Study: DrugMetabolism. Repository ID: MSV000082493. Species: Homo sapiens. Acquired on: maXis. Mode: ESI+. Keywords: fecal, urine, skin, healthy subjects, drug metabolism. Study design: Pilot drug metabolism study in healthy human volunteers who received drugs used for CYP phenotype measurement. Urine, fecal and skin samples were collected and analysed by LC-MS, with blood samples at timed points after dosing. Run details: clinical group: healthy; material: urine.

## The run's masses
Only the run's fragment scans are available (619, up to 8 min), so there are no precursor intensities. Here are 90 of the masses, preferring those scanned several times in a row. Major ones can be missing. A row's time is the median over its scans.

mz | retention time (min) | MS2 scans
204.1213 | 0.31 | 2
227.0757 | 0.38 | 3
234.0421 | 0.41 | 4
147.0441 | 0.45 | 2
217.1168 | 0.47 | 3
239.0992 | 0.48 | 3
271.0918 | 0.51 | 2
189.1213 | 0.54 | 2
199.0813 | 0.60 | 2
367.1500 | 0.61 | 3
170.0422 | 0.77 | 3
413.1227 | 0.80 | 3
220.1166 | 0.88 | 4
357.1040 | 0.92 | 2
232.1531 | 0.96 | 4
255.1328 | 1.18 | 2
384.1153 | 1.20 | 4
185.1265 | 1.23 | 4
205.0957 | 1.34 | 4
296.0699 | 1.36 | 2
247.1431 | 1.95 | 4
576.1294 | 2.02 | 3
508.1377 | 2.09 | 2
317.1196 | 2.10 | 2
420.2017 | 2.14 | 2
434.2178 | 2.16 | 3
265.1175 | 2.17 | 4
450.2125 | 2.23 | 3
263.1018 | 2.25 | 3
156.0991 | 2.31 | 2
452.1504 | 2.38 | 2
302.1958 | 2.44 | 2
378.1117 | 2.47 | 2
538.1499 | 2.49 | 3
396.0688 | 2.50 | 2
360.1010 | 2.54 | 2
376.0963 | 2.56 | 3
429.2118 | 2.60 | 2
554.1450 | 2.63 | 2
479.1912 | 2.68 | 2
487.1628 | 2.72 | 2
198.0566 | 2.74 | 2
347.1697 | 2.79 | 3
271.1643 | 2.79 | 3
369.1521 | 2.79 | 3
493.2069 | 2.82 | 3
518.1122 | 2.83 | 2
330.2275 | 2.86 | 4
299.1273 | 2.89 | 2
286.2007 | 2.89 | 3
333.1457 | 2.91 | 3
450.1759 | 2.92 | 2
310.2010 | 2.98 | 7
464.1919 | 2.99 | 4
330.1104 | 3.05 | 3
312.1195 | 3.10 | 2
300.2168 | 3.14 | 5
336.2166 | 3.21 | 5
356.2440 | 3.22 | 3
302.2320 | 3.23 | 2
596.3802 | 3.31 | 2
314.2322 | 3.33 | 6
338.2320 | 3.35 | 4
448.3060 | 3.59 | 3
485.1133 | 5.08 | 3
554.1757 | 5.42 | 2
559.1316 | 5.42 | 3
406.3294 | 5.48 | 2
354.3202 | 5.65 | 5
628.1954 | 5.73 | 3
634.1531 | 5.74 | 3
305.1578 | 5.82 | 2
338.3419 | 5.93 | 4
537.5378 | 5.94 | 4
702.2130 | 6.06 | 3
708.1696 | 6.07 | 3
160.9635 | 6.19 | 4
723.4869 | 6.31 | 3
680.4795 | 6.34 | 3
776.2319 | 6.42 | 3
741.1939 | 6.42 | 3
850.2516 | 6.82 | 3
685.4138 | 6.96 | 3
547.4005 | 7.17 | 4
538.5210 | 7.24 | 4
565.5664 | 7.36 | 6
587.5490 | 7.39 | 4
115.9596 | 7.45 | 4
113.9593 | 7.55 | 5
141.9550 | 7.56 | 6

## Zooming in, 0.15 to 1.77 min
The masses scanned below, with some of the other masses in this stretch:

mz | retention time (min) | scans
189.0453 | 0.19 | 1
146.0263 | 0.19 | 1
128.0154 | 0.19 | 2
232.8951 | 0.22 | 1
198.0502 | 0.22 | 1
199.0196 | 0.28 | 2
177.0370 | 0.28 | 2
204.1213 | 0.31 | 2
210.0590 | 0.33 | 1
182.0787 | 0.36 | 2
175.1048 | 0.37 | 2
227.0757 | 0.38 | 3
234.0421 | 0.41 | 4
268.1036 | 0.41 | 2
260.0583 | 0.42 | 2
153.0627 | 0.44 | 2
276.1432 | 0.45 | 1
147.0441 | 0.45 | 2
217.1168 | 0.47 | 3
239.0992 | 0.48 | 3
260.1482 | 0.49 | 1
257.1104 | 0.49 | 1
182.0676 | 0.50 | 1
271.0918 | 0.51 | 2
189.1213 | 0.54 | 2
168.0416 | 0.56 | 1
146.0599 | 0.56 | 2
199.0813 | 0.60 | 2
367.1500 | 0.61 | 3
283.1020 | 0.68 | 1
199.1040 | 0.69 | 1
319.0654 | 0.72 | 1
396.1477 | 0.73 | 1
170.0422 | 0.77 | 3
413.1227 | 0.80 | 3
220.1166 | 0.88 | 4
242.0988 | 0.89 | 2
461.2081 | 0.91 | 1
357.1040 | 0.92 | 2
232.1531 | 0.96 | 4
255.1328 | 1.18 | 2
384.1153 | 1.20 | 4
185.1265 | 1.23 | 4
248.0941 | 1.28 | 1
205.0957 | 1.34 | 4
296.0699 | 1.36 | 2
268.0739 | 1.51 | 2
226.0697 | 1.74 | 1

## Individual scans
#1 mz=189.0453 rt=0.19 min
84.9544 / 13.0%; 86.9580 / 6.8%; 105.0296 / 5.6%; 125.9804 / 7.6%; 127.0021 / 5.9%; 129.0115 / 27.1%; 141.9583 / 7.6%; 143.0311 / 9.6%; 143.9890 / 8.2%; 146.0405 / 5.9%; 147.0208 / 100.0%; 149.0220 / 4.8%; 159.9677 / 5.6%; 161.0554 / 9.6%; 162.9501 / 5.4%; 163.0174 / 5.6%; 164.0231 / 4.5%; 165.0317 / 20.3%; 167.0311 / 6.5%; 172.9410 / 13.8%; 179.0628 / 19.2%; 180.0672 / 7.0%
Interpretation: Likely magnesium adduct ion: MgC3H9N4O4+. This scan alone may not settle the call.

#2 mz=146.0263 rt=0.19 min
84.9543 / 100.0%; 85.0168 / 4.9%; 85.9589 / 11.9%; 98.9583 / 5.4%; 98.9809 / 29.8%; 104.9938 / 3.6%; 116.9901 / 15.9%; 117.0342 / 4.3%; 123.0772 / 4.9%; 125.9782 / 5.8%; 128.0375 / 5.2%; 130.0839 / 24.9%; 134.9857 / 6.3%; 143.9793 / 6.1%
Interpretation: Reads as inorganic or metal-containing ion.

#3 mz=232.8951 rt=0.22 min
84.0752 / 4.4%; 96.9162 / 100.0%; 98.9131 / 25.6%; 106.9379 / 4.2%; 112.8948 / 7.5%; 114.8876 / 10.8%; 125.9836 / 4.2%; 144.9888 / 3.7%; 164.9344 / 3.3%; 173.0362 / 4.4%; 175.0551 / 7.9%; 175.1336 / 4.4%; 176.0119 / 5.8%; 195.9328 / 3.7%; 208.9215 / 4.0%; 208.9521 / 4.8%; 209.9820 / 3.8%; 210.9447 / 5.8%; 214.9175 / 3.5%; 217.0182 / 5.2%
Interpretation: Reads as inorganic or metal-containing ion. This scan alone may not settle the call.

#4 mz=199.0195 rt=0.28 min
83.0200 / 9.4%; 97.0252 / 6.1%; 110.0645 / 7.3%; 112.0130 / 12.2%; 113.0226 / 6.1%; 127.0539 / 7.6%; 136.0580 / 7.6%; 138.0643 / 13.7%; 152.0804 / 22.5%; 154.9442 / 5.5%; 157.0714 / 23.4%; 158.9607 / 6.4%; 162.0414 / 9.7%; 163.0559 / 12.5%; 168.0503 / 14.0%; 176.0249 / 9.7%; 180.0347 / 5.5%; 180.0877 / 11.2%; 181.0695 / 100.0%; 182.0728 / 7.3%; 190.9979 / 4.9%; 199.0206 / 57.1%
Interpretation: Ion formula probably C6H8NaO6+. Another ion of the same compound would help confirm this. Some main peaks are unassigned, so the spectrum may be mixed.

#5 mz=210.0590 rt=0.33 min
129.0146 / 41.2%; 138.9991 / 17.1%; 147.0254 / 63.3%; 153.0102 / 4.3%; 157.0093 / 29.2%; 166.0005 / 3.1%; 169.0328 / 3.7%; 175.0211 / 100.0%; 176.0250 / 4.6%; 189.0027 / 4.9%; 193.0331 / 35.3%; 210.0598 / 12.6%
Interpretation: Ion formula probably C6H12NO7+. Another ion of the same compound would help confirm this. Some main peaks are unassigned, so the spectrum may be mixed.

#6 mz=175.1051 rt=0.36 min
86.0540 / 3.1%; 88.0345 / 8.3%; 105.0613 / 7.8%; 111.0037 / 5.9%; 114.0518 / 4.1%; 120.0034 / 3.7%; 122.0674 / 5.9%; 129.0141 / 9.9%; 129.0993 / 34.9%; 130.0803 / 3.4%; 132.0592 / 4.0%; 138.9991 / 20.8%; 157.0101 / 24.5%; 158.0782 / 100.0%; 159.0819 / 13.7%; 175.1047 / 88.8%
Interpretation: Losses from the precursor: NH3 to 158.0782, CH2O2 to 129.0993. Formula: undetermined. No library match.

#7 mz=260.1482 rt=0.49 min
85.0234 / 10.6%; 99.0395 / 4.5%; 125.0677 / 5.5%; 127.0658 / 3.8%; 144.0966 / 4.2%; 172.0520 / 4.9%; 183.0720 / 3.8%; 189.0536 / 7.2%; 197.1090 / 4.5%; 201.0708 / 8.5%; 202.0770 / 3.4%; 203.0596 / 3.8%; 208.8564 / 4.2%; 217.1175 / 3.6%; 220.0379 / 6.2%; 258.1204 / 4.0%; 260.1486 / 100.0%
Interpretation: Composition C12H22NO5+; not identified further. This scan alone may not settle the call.

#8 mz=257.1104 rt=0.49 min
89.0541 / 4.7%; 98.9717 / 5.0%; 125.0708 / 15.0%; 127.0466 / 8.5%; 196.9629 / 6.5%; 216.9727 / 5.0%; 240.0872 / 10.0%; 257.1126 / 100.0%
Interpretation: Ion formula probably C11H17N2O5+. This scan alone may not settle the call.

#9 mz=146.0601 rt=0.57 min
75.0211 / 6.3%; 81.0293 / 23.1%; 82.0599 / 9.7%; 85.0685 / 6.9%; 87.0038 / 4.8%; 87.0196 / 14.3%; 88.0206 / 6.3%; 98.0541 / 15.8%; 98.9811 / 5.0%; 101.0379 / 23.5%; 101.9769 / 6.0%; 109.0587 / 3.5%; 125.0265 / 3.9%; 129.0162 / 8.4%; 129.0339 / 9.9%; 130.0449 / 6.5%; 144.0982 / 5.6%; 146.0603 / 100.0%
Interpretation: Losses from the precursor: NH3 to 129.0339, CH3NO to 101.0379. Formula: undetermined. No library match.

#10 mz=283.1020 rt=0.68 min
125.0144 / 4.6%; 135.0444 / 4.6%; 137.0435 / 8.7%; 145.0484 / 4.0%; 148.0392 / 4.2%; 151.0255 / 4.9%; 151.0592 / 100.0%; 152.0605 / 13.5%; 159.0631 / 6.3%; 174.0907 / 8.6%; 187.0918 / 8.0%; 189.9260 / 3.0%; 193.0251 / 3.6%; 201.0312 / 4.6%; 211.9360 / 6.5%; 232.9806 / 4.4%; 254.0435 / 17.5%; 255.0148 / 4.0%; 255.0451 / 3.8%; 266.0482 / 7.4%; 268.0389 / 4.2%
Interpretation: Composition C11H15N4O5+; not identified further. This scan alone may not settle the call.
Fragment ions:
  135.0444 C8H7O2+
  148.0392 C8H6NO2+
  151.0255 C5H3N4O2+

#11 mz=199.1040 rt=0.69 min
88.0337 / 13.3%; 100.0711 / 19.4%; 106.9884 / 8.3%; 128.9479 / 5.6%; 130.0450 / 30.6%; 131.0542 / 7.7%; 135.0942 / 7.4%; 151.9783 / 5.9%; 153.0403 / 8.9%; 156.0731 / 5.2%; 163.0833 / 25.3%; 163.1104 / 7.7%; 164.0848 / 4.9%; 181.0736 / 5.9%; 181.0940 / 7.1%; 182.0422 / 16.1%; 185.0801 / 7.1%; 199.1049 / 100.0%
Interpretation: Losses from the precursor: H2O to 181.0940, 2 H2O to 163.0833. Formula: undetermined. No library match.

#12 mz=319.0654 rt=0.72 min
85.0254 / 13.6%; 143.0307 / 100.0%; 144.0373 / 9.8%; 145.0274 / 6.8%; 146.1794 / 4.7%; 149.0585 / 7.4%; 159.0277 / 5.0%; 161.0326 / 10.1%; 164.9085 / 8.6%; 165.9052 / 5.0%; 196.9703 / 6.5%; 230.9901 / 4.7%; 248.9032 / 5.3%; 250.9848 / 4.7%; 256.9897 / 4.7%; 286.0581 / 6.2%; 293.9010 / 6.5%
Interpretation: Composition C12H15O10+; not identified further. This scan alone may not settle the call. Some main peaks are unassigned, so the spectrum may be mixed.

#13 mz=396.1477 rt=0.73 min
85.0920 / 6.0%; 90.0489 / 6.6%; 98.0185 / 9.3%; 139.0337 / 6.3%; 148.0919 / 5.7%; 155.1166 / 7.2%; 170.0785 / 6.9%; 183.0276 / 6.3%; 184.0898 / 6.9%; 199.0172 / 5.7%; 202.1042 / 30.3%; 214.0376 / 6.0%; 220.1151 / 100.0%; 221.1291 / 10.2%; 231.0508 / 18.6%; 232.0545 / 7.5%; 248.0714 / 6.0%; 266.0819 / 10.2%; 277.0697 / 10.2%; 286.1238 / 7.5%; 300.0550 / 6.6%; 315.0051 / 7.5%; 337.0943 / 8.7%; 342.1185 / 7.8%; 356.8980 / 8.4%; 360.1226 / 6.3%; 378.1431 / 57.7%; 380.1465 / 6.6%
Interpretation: C15H26NO11+; most likely C15H25NO11 as [M+H]+. No structure assigned. This scan alone may not settle the call.
Fragment ions:
  183.0276 C8H7O5+
  220.1151 C9H18NO5+
  231.0508 C9H11O7+
  277.0697 C14H13O6+
  300.0550 C8H14NO11+
  342.1185 C15H20NO8+

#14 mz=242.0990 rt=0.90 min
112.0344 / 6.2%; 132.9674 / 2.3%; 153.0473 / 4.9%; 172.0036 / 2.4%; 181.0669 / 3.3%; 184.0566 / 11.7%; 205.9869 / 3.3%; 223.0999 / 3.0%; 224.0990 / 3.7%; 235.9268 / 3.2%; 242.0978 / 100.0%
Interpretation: Composition C9H17NNaO5+; not identified further. Another ion of the same compound would help confirm this.

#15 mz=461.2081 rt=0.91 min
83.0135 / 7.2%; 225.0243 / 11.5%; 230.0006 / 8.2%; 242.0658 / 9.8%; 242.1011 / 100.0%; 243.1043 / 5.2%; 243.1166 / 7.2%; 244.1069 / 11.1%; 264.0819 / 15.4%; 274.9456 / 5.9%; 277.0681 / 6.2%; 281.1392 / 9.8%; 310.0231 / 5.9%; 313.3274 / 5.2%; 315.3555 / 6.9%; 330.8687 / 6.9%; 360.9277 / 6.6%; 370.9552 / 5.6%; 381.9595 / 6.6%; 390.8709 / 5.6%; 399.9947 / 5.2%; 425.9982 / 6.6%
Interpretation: [2M+Na]+ of C9H17NO5, probably pantothenic acid, CC(C)(CO)C(O)C(=O)NCCC(=O)O. Another ion of the same compound would help confirm this.
Fragment ions:
  83.0135 C4H3O2+
  242.0658 C10H12NO6+
  243.1166 C7H19N2O7+
  277.0681 C9H13N2O8+
  281.1392 C15H21O5+

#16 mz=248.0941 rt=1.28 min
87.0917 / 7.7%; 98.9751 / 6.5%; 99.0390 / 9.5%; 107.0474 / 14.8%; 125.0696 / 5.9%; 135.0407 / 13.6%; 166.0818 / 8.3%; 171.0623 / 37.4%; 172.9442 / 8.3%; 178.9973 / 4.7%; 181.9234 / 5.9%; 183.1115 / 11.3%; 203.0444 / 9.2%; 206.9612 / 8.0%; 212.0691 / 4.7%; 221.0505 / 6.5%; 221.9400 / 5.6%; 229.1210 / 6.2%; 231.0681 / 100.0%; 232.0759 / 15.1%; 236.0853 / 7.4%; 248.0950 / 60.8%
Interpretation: Ion formula probably C10H18NO4S+. This scan alone may not settle the call.
Fragment ions:
  98.9751 H3O4S+
  107.0474 C7H7O+
  231.0681 C10H15O4S+
  248.0950 precursor

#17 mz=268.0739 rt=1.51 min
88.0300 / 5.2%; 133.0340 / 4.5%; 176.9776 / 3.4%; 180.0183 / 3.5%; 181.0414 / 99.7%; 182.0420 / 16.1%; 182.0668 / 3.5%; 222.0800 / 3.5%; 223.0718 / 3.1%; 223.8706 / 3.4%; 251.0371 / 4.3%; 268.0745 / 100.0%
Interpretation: Tentatively COc1ccc2nc(SCC(N)C(=O)O)[nH]c2c1 (C11H13N3O3S, [M+H]+).
Fragment ions:
  181.0414 C8H9N2OS+
  268.0745 precursor
Ranked candidates for C11H13N3O3S [M+H]+:
  COc1ccc2nc(SCC(N)C(=O)O)[nH]c2c1 (0.68)
  something else (0.32)

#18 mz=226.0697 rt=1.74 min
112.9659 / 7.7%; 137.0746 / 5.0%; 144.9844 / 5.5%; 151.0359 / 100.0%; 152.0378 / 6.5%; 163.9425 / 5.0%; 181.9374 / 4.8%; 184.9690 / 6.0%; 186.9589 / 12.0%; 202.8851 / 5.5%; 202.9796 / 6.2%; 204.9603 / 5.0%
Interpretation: Composition C10H12NO5+; not identified further. This scan alone may not settle the call. Some main peaks are unassigned, so the spectrum may be mixed.

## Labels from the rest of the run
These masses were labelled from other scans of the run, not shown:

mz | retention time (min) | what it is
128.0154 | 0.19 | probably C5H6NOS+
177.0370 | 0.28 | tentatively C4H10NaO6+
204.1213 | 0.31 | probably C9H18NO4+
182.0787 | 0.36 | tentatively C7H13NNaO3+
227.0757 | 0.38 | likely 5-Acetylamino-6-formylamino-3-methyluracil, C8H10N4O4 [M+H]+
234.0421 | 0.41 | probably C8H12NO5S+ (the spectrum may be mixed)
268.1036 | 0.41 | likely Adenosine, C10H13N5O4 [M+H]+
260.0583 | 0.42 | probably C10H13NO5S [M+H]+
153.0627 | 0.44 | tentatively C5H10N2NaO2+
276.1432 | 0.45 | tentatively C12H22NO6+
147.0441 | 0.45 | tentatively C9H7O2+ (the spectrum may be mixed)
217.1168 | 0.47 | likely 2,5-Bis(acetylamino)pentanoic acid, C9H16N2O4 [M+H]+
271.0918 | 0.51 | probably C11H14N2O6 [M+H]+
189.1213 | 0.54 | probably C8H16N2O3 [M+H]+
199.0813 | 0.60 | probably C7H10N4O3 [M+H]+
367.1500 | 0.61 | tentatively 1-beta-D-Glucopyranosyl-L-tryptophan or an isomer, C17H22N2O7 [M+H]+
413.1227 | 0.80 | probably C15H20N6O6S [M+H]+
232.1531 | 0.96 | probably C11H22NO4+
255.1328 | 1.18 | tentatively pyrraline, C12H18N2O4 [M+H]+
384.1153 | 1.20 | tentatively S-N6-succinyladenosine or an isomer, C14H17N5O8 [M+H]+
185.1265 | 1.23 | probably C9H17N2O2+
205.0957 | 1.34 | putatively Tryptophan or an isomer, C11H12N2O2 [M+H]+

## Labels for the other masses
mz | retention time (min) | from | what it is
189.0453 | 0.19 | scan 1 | probably a magnesium adduct ion
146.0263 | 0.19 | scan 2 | probably an inorganic or metal-containing ion
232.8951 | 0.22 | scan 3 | probably an inorganic or metal-containing ion
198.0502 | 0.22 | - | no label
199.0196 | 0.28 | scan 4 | tentatively C6H8NaO6+ (the spectrum may be mixed)
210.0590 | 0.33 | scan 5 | tentatively C6H12NO7+ (the spectrum may be mixed)
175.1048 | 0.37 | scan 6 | no label
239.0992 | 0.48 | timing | probably [M+Na]+ of the molecule that gives 217.1168 (likely 2,5-Bis(acetylamino)pentanoic acid)
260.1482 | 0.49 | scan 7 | probably C12H22NO5+
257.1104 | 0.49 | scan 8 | tentatively C11H17N2O5+
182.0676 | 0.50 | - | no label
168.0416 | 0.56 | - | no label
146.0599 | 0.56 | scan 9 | no label
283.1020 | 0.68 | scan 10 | probably C11H15N4O5+
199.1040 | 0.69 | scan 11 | no label
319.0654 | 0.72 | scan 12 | probably C12H15O10+ (the spectrum may be mixed)
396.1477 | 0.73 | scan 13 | probably C15H25NO11 [M+H]+
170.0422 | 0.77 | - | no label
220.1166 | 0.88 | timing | probably [M+H]+ of the molecule that gives 461.2081 (likely pantothenic acid)
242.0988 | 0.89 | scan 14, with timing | probably [M+Na]+ of the molecule that gives 461.2081 (likely pantothenic acid)
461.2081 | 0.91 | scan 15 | likely pantothenic acid, C9H17NO5 [2M+Na]+
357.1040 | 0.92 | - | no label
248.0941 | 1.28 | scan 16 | tentatively C10H18NO4S+
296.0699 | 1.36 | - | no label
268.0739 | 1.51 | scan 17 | tentatively COc1ccc2nc(SCC(N)C(=O)O)[nH]c2c1, C11H13N3O3S [M+H]+
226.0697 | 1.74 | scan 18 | probably C10H12NO5+ (the spectrum may be mixed)

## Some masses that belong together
- At 0.47 min, 2 masses probably come from one molecule, likely 2,5-Bis(acetylamino)pentanoic acid (C9H16N2O4): 217.1168 [M+H]+ and 239.0992 [M+Na]+.
- At 0.91 min, 3 masses probably come from one molecule, likely pantothenic acid (C9H17NO5): 461.2081 [2M+Na]+, 220.1166 [M+H]+ and 242.0988 [M+Na]+.